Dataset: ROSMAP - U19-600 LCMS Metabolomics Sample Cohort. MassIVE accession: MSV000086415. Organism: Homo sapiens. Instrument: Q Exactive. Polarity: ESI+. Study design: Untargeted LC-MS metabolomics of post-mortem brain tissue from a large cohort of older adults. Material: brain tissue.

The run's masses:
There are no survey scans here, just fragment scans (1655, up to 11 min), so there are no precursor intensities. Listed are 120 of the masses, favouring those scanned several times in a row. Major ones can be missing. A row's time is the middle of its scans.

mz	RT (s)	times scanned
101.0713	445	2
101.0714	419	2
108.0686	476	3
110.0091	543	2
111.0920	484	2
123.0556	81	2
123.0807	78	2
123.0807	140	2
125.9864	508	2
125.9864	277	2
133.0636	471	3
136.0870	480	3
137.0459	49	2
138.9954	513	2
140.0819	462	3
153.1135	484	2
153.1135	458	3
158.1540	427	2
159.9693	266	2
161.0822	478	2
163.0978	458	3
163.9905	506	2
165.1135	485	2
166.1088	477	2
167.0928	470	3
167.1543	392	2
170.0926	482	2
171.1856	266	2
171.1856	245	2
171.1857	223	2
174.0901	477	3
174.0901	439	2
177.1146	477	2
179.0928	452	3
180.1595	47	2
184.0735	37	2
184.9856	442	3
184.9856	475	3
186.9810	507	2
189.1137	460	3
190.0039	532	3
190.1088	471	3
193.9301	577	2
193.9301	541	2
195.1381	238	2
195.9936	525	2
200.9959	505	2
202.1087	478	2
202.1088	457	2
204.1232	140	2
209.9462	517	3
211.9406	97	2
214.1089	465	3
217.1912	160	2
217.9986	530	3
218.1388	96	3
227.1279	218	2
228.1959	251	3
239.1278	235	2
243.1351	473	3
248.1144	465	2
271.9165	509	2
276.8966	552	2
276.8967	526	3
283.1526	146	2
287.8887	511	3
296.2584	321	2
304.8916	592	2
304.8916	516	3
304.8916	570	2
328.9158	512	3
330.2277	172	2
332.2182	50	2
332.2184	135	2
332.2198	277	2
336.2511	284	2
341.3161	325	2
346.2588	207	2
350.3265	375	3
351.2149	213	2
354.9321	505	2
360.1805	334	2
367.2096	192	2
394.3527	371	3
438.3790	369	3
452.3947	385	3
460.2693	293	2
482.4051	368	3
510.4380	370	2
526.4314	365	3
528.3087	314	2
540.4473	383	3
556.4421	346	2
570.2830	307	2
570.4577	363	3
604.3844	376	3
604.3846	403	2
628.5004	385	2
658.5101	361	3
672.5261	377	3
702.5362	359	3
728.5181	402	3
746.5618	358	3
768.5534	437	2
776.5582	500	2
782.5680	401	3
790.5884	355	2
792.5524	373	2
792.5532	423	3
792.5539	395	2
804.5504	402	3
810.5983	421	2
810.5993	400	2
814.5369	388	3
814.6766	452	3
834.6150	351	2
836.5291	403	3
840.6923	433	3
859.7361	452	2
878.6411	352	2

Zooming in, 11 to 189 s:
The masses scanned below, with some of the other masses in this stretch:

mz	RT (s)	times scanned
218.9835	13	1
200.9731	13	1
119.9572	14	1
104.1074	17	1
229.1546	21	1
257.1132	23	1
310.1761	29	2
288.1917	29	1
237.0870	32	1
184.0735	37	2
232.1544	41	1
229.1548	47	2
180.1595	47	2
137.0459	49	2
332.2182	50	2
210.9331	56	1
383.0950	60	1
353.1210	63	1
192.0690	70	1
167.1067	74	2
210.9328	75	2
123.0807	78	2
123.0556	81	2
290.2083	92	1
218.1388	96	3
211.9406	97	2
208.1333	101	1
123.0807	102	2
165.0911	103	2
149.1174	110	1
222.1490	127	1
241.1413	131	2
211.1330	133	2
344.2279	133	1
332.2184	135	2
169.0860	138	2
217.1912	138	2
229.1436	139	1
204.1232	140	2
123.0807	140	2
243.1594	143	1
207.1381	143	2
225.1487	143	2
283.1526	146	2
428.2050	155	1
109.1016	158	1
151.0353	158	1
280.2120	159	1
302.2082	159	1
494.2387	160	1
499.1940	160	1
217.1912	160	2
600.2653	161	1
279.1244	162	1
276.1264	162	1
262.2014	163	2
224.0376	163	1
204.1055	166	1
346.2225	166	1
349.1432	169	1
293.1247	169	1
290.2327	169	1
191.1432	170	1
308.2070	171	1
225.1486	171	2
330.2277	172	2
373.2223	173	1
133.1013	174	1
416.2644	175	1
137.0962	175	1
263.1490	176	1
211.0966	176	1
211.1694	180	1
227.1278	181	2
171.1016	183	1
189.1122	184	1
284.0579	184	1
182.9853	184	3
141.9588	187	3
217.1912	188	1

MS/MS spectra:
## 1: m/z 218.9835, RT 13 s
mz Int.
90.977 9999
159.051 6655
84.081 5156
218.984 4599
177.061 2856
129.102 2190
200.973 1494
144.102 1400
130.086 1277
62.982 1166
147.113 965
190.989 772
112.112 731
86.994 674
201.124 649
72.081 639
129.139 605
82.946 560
Tentative composition C7H4N2NaO3S+. The call may need more than this one scan. Much of the strong signal is not assigned to this ion.

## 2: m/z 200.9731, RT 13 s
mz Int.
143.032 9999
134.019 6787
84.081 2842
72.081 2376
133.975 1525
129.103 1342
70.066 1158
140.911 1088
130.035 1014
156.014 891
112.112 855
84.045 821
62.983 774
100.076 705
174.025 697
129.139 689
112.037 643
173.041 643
Unassigned.

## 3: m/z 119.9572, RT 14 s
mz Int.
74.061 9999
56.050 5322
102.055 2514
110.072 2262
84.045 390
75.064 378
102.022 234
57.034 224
Likely inorganic or metal-containing ion. This scan alone may not settle the call.

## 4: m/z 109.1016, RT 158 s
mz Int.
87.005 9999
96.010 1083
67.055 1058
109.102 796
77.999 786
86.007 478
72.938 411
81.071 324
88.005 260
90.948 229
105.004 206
The ion is C8H13+. This scan alone may not settle the call. Much of the strong signal is not assigned to this ion.

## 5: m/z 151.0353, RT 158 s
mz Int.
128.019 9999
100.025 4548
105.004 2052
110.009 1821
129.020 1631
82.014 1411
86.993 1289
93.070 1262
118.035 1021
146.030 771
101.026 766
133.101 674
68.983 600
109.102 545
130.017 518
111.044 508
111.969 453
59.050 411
Reads as magnesium adduct ion (MgC5H7N2O2+).

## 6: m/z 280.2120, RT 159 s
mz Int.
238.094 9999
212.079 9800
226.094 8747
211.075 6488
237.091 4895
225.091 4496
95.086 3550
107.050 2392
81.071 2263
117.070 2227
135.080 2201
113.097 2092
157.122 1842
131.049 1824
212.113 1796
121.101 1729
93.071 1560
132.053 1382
Tentative composition C13H30NO5+. Another ion of the same compound would help confirm this. Much of the strong signal is not assigned to this ion.

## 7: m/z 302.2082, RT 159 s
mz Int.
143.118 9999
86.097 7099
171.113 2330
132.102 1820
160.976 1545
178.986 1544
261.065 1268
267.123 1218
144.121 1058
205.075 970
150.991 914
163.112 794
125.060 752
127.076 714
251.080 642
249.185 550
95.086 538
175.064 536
C14H28N3O4+; most likely C14H27N3O4 as [M+H]+. No structure assigned.
Peaks:
- m/z 171.113 C8H15N2O2+
- m/z 163.112 C11H15O+
- m/z 143.118 C7H15N2O+
- m/z 132.102 C6H14NO2+
- m/z 127.076 C7H11O2+
- m/z 125.060 C7H9O2+
- m/z 95.086 C7H11+
- m/z 86.097 C5H12N+

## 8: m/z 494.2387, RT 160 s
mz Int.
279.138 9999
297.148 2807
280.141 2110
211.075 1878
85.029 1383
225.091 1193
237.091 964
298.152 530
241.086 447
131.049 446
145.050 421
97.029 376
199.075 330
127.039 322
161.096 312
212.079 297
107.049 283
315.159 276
C25H36NO9+; most likely C25H32O9 as [M+NH4]+. No structure assigned. Much of the strong signal is not assigned to this ion.

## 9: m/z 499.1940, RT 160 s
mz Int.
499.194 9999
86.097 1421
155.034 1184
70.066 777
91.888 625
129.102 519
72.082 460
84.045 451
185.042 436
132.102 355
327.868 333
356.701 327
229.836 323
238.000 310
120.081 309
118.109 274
Elutes with scan 8, and together they fit one molecule, C25H32O9, as [M+NH4]+ there and [M+Na]+ here. Going by this scan only: Low-mass fragments fit 155.034 C7H7O4+, 132.102 C6H14NO2+, 129.102 C6H13N2O+, 120.081 C8H10N+, 86.097 C5H12N+, 84.045 C4H6NO+. Possible markers: 120.081 (phenylalanine immonium), 86.097 (leucine or isoleucine immonium), 84.045 (glutamate or glutamine fragment).

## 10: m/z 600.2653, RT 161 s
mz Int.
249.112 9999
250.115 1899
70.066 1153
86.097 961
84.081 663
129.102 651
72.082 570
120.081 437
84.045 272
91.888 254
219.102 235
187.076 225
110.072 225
[M+NH4]+ of C28H38O13; a weak lead is Lyoniresinol 9'-glucoside, COc1cc(C2c3c(cc(OC)c(O)c3OC)CC(CO)C2COC2OC(CO)C(O)C(O)C2O)cc(OC)c1O or something close to it.
Peaks:
- m/z 249.112 C14H17O4+

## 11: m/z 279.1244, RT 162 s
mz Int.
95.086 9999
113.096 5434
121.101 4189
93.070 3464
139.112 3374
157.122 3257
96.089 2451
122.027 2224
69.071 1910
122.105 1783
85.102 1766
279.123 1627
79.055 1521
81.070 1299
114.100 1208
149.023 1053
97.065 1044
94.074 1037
Tentative composition C15H19O5+.
Peaks:
- m/z 279.123 C15H19O5+ (precursor)
- m/z 149.023 C8H5O3+
- m/z 139.112 C9H15O+
- m/z 121.101 C9H13+
- m/z 113.096 C7H13O+
- m/z 97.065 C6H9O+
- m/z 95.086 C7H11+
- m/z 93.070 C7H9+
- m/z 85.102 C6H13+
- m/z 81.070 C6H9+
- m/z 79.055 C6H7+
- m/z 69.071 C5H9+

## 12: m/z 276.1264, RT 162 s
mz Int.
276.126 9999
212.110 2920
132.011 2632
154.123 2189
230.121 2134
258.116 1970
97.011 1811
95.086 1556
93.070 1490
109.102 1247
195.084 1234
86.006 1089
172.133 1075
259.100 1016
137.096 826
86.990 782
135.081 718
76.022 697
Tentatively 2-(7-carboxyheptyl)-1,3-thiazolidine-4-carboxylic acid, O=C(O)CCCCCCCC1NC(C(=O)O)CS1 (C12H21NO4S, [M+H]+).
Peaks:
- m/z 276.126 C12H22NO4S+ (precursor)
- m/z 259.100 C12H19O4S+ (NH3 lost)
- m/z 258.116 C12H20NO3S+ (H2O lost)
- m/z 230.121 C11H20NO2S+ (CH2O2 lost)
- m/z 212.110 C11H18NOS+ (CH2O2 + H2O lost)
- m/z 195.084 C11H15OS+
- m/z 172.133 C9H18NO2+
- m/z 154.123 C9H16NO+
- m/z 137.096 C9H13O+
- m/z 135.081 C9H11O+
- m/z 132.011 C4H6NO2S+
- m/z 109.102 C8H13+
- m/z 97.011 C5H5S+
- m/z 95.086 C7H11+
- m/z 93.070 C7H9+
- m/z 86.990 C3H3OS+
- m/z 86.006 C3H4NS+
- m/z 76.022 C2H6NS+
Chance of each structure for C12H21NO4S [M+H]+:
- 2-(7-carboxyheptyl)-1,3-thiazolidine-4-carboxylic acid, O=C(O)CCCCCCCC1NC(C(=O)O)CS1 0.68
- not listed 0.32

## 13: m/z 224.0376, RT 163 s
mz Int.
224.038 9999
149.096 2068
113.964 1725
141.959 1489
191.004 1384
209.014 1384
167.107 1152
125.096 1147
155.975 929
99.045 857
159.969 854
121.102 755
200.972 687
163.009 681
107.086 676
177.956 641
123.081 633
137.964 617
C10H10NO3S+; most likely C10H9NO3S as [M+H]+. No structure assigned.

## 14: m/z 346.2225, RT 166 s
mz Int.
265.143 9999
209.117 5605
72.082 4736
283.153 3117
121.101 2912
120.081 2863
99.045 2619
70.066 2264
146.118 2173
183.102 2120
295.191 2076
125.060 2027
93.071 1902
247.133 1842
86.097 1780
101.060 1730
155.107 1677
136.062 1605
Tentative composition C17H32NO6+.
Peaks:
- m/z 265.143 C15H21O4+
- m/z 247.133 C15H19O3+
- m/z 183.102 C10H15O3+
- m/z 155.107 C9H15O2+
- m/z 125.060 C7H9O2+
- m/z 121.101 C9H13+
- m/z 101.060 C5H9O2+
- m/z 99.045 C5H7O2+
- m/z 93.071 C7H9+

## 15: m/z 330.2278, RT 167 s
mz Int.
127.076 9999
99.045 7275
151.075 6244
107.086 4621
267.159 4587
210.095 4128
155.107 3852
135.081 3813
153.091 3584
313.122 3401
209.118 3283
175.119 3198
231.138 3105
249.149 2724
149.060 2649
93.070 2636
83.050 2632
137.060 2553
The ion is C17H32NO5+. This scan alone may not settle the call.
Peaks:
- m/z 267.159 C15H23O4+
- m/z 249.149 C15H21O3+
- m/z 231.138 C15H19O2+
- m/z 155.107 C9H15O2+
- m/z 153.091 C9H13O2+
- m/z 151.075 C9H11O2+
- m/z 149.060 C9H9O2+
- m/z 137.060 C8H9O2+
- m/z 135.081 C9H11O+
- m/z 127.076 C7H11O2+
- m/z 107.086 C8H11+
- m/z 99.045 C5H7O2+
- m/z 93.070 C7H9+
- m/z 83.050 C5H7O+

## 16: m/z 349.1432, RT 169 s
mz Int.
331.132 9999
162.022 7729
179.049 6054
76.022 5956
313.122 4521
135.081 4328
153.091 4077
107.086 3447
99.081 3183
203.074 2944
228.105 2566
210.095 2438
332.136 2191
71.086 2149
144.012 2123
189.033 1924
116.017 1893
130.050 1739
C14H25N2O6S+; most likely C14H24N2O6S as [M+H]+. No structure assigned.
Peaks:
- m/z 331.132 C14H23N2O5S+ (H2O lost)
- m/z 313.122 C14H21N2O4S+ (2 H2O lost)
- m/z 228.105 C11H18NO2S+
- m/z 210.095 C11H16NOS+
- m/z 203.074 C9H15O3S+
- m/z 189.033 C6H9N2O3S+
- m/z 179.049 C5H11N2O3S+
- m/z 162.022 C5H8NO3S+
- m/z 153.091 C9H13O2+
- m/z 144.012 C5H6NO2S+
- m/z 135.081 C9H11O+
- m/z 130.050 C5H8NO3+
- m/z 116.017 C4H6NOS+
- m/z 107.086 C8H11+
- m/z 99.081 C6H11O+
- m/z 76.022 C2H6NS+
- m/z 71.086 C5H11+
Chance of each structure for C14H24N2O6S [M+H]+:
- CCCCCC(=O)C(CC(=O)O)SCC(N)C(=O)NCC(=O)O (in silico) 0.10
- not listed 0.90

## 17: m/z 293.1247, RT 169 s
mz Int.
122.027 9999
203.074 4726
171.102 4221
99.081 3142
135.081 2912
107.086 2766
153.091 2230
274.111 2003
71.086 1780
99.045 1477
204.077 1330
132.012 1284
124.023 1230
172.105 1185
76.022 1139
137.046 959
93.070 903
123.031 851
C12H22NO5S+; most likely C12H21NO5S as [M+H]+. No structure assigned. The selected precursor is its M+1 isotope peak.

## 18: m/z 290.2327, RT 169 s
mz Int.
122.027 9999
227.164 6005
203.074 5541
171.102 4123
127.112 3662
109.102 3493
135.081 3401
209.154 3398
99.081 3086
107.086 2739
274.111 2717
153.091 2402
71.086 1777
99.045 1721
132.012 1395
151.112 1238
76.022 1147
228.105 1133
C15H32NO4+; most likely C15H28O4 as [M+NH4]+. No structure assigned.
Peaks:
- m/z 227.164 C13H23O3+
- m/z 209.154 C13H21O2+
- m/z 153.091 C9H13O2+
- m/z 151.112 C10H15O+
- m/z 135.081 C9H11O+
- m/z 127.112 C8H15O+
- m/z 109.102 C8H13+
- m/z 107.086 C8H11+
- m/z 99.081 C6H11O+
- m/z 99.045 C5H7O2+
- m/z 71.086 C5H11+

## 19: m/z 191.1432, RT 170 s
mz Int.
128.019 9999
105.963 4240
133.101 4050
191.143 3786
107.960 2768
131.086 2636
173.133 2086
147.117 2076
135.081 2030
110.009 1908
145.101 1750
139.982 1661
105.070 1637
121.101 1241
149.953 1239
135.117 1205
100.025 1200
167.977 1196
The ion is C13H19O+. Much of the strong signal is not assigned to this ion.

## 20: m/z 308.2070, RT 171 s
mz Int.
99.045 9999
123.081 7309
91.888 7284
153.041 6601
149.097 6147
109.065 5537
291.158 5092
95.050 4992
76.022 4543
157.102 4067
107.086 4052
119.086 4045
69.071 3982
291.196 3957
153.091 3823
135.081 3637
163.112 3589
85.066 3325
Tentative composition C14H30NO6+. This scan alone may not settle the call.
Peaks:
- m/z 163.112 C11H15O+
- m/z 157.102 C12H13+
- m/z 153.091 C9H13O2+
- m/z 149.097 C10H13O+
- m/z 135.081 C9H11O+
- m/z 123.081 C8H11O+
- m/z 119.086 C9H11+
- m/z 109.065 C7H9O+
- m/z 107.086 C8H11+
- m/z 99.045 C5H7O2+
- m/z 95.050 C6H7O+
- m/z 85.066 C5H9O+
- m/z 69.071 C5H9+

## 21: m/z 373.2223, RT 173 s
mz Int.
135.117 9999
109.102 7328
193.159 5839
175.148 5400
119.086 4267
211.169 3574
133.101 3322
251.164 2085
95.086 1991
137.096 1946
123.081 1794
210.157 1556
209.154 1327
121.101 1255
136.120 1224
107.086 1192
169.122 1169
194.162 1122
C19H33O7+; most likely C19H32O7 as [M+H]+. No structure assigned.
Peaks:
- m/z 251.164 C15H23O3+
- m/z 211.169 C13H23O2+
- m/z 209.154 C13H21O2+
- m/z 193.159 C13H21O+
- m/z 175.148 C13H19+
- m/z 169.122 C10H17O2+
- m/z 137.096 C9H13O+
- m/z 135.117 C10H15+
- m/z 133.101 C10H13+
- m/z 123.081 C8H11O+
- m/z 121.101 C9H13+
- m/z 119.086 C9H11+
- m/z 109.102 C8H13+
- m/z 107.086 C8H11+
- m/z 95.086 C7H11+
Chance of each structure for C19H32O7 [M+H]+:
- CC1=CC(=O)CC(C)(C)C1CCC(C)OC1OC(CO)C(O)C(O)C1O 0.12
- not listed 0.88

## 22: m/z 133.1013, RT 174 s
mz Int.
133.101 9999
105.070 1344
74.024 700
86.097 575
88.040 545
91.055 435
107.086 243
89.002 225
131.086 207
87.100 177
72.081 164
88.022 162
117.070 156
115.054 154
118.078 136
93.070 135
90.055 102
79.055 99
Mass differences fit C2H4 to 105.070, C3H6 to 91.055. Low-mass fragments fit 131.086 C10H11+, 117.070 C9H9+, 107.086 C8H11+, 105.070 C8H9+, 93.070 C7H9+, 91.055 C7H7+, 79.055 C6H7+. Possible markers: 91.055 (benzyl or tropylium).

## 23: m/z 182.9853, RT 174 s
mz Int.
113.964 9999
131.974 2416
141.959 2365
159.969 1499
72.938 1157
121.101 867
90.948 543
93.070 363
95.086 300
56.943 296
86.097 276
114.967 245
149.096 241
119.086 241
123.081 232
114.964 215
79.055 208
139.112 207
Likely inorganic or metal-containing ion.

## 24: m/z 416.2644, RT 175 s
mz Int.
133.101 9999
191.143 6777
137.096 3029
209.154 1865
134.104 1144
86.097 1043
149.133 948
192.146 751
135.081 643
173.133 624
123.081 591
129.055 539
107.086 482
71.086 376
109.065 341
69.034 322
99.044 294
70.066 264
C21H38NO7+; most likely C21H34O7 as [M+NH4]+. No structure assigned.
Peaks:
- m/z 209.154 C13H21O2+
- m/z 191.143 C13H19O+
- m/z 173.133 C13H17+
- m/z 149.133 C11H17+
- m/z 137.096 C9H13O+
- m/z 135.081 C9H11O+
- m/z 133.101 C10H13+
- m/z 129.055 C6H9O3+
- m/z 123.081 C8H11O+
- m/z 107.086 C8H11+

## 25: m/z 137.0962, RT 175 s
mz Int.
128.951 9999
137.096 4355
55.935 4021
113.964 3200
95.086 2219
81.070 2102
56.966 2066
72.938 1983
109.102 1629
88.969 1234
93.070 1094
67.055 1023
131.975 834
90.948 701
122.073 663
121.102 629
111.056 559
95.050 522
C9H13O+; most likely C9H12O as [M+H]+. No structure assigned. Much of the strong signal is not assigned to this ion.

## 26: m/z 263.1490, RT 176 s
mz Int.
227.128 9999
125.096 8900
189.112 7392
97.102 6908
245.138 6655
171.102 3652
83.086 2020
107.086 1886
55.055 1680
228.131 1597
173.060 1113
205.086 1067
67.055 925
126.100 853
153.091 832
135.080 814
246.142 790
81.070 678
Probably MG 9:1;O2, C12H22O6, as [M+H]+.
Peaks:
- m/z 245.138 C12H21O5+ (H2O lost)
- m/z 227.128 C12H19O4+ (2 H2O lost)
- m/z 189.112 C9H17O4+ (C3H6O2 lost)
- m/z 171.102 C9H15O3+ (C3H8O3 lost)
- m/z 153.091 C9H13O2+
- m/z 135.080 C9H11O+
- m/z 125.096 C8H13O+
- m/z 107.086 C8H11+
- m/z 97.102 C7H13+
- m/z 83.086 C6H11+
- m/z 81.070 C6H9+
- m/z 67.055 C5H7+
- m/z 55.055 C4H7+

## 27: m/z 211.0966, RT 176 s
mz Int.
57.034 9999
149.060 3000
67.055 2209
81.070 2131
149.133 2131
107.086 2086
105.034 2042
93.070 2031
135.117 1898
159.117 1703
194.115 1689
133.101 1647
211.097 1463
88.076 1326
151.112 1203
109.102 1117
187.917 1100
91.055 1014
C11H15O4+; most likely C11H14O4 as [M+H]+. No structure assigned.
Peaks:
- m/z 211.097 C11H15O4+ (precursor)
- m/z 149.060 C9H9O2+ (C2H6O2 lost)
- m/z 133.101 C10H13+ (CH2O4 lost)
- m/z 109.102 C8H13+
- m/z 107.086 C8H11+
- m/z 105.034 C7H5O+
- m/z 93.070 C7H9+
- m/z 91.055 C7H7+
- m/z 81.070 C6H9+
- m/z 67.055 C5H7+
- m/z 57.034 C3H5O+

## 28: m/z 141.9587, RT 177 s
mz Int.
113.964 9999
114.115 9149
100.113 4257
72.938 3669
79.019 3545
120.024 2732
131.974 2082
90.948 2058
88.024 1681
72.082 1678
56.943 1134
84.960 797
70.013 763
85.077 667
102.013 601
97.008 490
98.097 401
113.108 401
Reads as iron adduct ion (FeC3H4NO2+). This scan alone may not settle the call.

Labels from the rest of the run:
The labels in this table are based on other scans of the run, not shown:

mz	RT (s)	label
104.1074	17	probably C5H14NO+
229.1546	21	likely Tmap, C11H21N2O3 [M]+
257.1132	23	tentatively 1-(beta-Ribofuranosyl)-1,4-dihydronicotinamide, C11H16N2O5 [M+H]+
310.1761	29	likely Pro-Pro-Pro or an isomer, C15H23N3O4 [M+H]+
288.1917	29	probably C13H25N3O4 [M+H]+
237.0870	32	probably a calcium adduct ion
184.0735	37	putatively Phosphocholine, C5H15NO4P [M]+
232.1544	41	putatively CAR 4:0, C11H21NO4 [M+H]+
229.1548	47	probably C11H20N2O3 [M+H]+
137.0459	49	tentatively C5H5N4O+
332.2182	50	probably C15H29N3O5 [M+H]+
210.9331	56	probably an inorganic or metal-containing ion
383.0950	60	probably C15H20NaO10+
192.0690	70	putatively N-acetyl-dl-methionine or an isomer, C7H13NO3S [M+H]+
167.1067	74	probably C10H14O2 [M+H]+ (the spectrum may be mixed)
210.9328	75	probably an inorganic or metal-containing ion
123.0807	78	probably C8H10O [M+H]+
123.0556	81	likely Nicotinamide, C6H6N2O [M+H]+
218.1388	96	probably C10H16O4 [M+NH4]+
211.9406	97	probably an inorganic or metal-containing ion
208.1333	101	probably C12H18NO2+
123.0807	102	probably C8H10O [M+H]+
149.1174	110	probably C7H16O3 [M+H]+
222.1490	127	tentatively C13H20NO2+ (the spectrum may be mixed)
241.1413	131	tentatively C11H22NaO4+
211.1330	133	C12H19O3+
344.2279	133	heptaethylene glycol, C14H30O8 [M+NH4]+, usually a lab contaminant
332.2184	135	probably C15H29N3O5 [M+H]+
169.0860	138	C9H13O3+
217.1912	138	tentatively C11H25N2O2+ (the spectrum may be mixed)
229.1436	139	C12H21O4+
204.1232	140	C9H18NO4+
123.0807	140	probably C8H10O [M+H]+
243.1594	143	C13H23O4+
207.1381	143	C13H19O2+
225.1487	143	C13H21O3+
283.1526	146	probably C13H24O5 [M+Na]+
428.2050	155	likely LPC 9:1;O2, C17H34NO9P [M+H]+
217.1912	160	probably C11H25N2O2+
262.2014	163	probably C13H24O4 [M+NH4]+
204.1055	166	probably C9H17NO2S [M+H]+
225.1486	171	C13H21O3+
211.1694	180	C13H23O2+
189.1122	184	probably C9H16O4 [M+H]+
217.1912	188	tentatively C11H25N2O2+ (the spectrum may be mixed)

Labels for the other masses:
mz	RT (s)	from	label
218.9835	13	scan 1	tentatively C7H4N2NaO3S+ (the spectrum may be mixed)
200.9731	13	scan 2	unassigned
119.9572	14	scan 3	probably an inorganic or metal-containing ion
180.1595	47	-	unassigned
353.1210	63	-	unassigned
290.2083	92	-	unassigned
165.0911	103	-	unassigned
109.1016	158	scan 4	probably C8H13+ (the spectrum may be mixed)
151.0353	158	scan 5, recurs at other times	probably a magnesium adduct ion (perhaps background, or a peak's tail)
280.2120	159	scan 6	tentatively C13H30NO5+ (the spectrum may be mixed)
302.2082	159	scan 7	probably C14H27N3O4 [M+H]+
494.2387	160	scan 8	probably C25H32O9 [M+NH4]+ (the spectrum may be mixed)
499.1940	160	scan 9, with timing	probably [M+Na]+ of the molecule that gives 494.2387 (C25H32O9)
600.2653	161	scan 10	tentatively Lyoniresinol 9'-glucoside or an isomer, C28H38O13 [M+NH4]+
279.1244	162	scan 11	tentatively C15H19O5+
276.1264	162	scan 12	tentatively 2-(7-carboxyheptyl)-1,3-thiazolidine-4-carboxylic acid, C12H21NO4S [M+H]+
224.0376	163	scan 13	probably C10H9NO3S [M+H]+
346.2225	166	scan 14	tentatively C17H32NO6+
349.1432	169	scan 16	probably C14H24N2O6S [M+H]+
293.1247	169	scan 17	perhaps an isotope peak of C12H22NO5S+
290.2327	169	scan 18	probably C15H28O4 [M+NH4]+
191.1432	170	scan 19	probably C13H19O+ (the spectrum may be mixed)
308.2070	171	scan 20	tentatively C14H30NO6+
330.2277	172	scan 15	probably C17H32NO5+
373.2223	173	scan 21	probably C19H32O7 [M+H]+
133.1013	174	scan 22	unassigned
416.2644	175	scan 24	probably C21H34O7 [M+NH4]+
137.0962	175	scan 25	probably C9H12O [M+H]+ (the spectrum may be mixed)
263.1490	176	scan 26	likely MG 9:1;O2, C12H22O6 [M+H]+
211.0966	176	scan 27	probably C11H14O4 [M+H]+
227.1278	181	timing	probably [M+H-2H2O]+ of the molecule that gives 263.1490 (likely MG 9:1;O2)
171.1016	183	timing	probably [M+H-H2O]+ of the molecule that gives 189.1122 (C9H16O4)
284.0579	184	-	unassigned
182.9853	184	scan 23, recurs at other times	probably an inorganic or metal-containing ion (perhaps background, or a peak's tail)
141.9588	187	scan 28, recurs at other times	probably an iron adduct ion (perhaps background, or a peak's tail)

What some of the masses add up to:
- At 160 s, 2 masses probably come from one molecule, C25H32O9: 494.2387 [M+NH4]+ and 499.1940 [M+Na]+.
- At 176 s, 2 masses probably come from one molecule, likely MG 9:1;O2 (C12H22O6): 263.1490 [M+H]+ and 227.1278 [M+H-2H2O]+.
- At 184 s, 2 masses probably come from one molecule, C9H16O4: 189.1122 [M+H]+ and 171.1016 [M+H-H2O]+.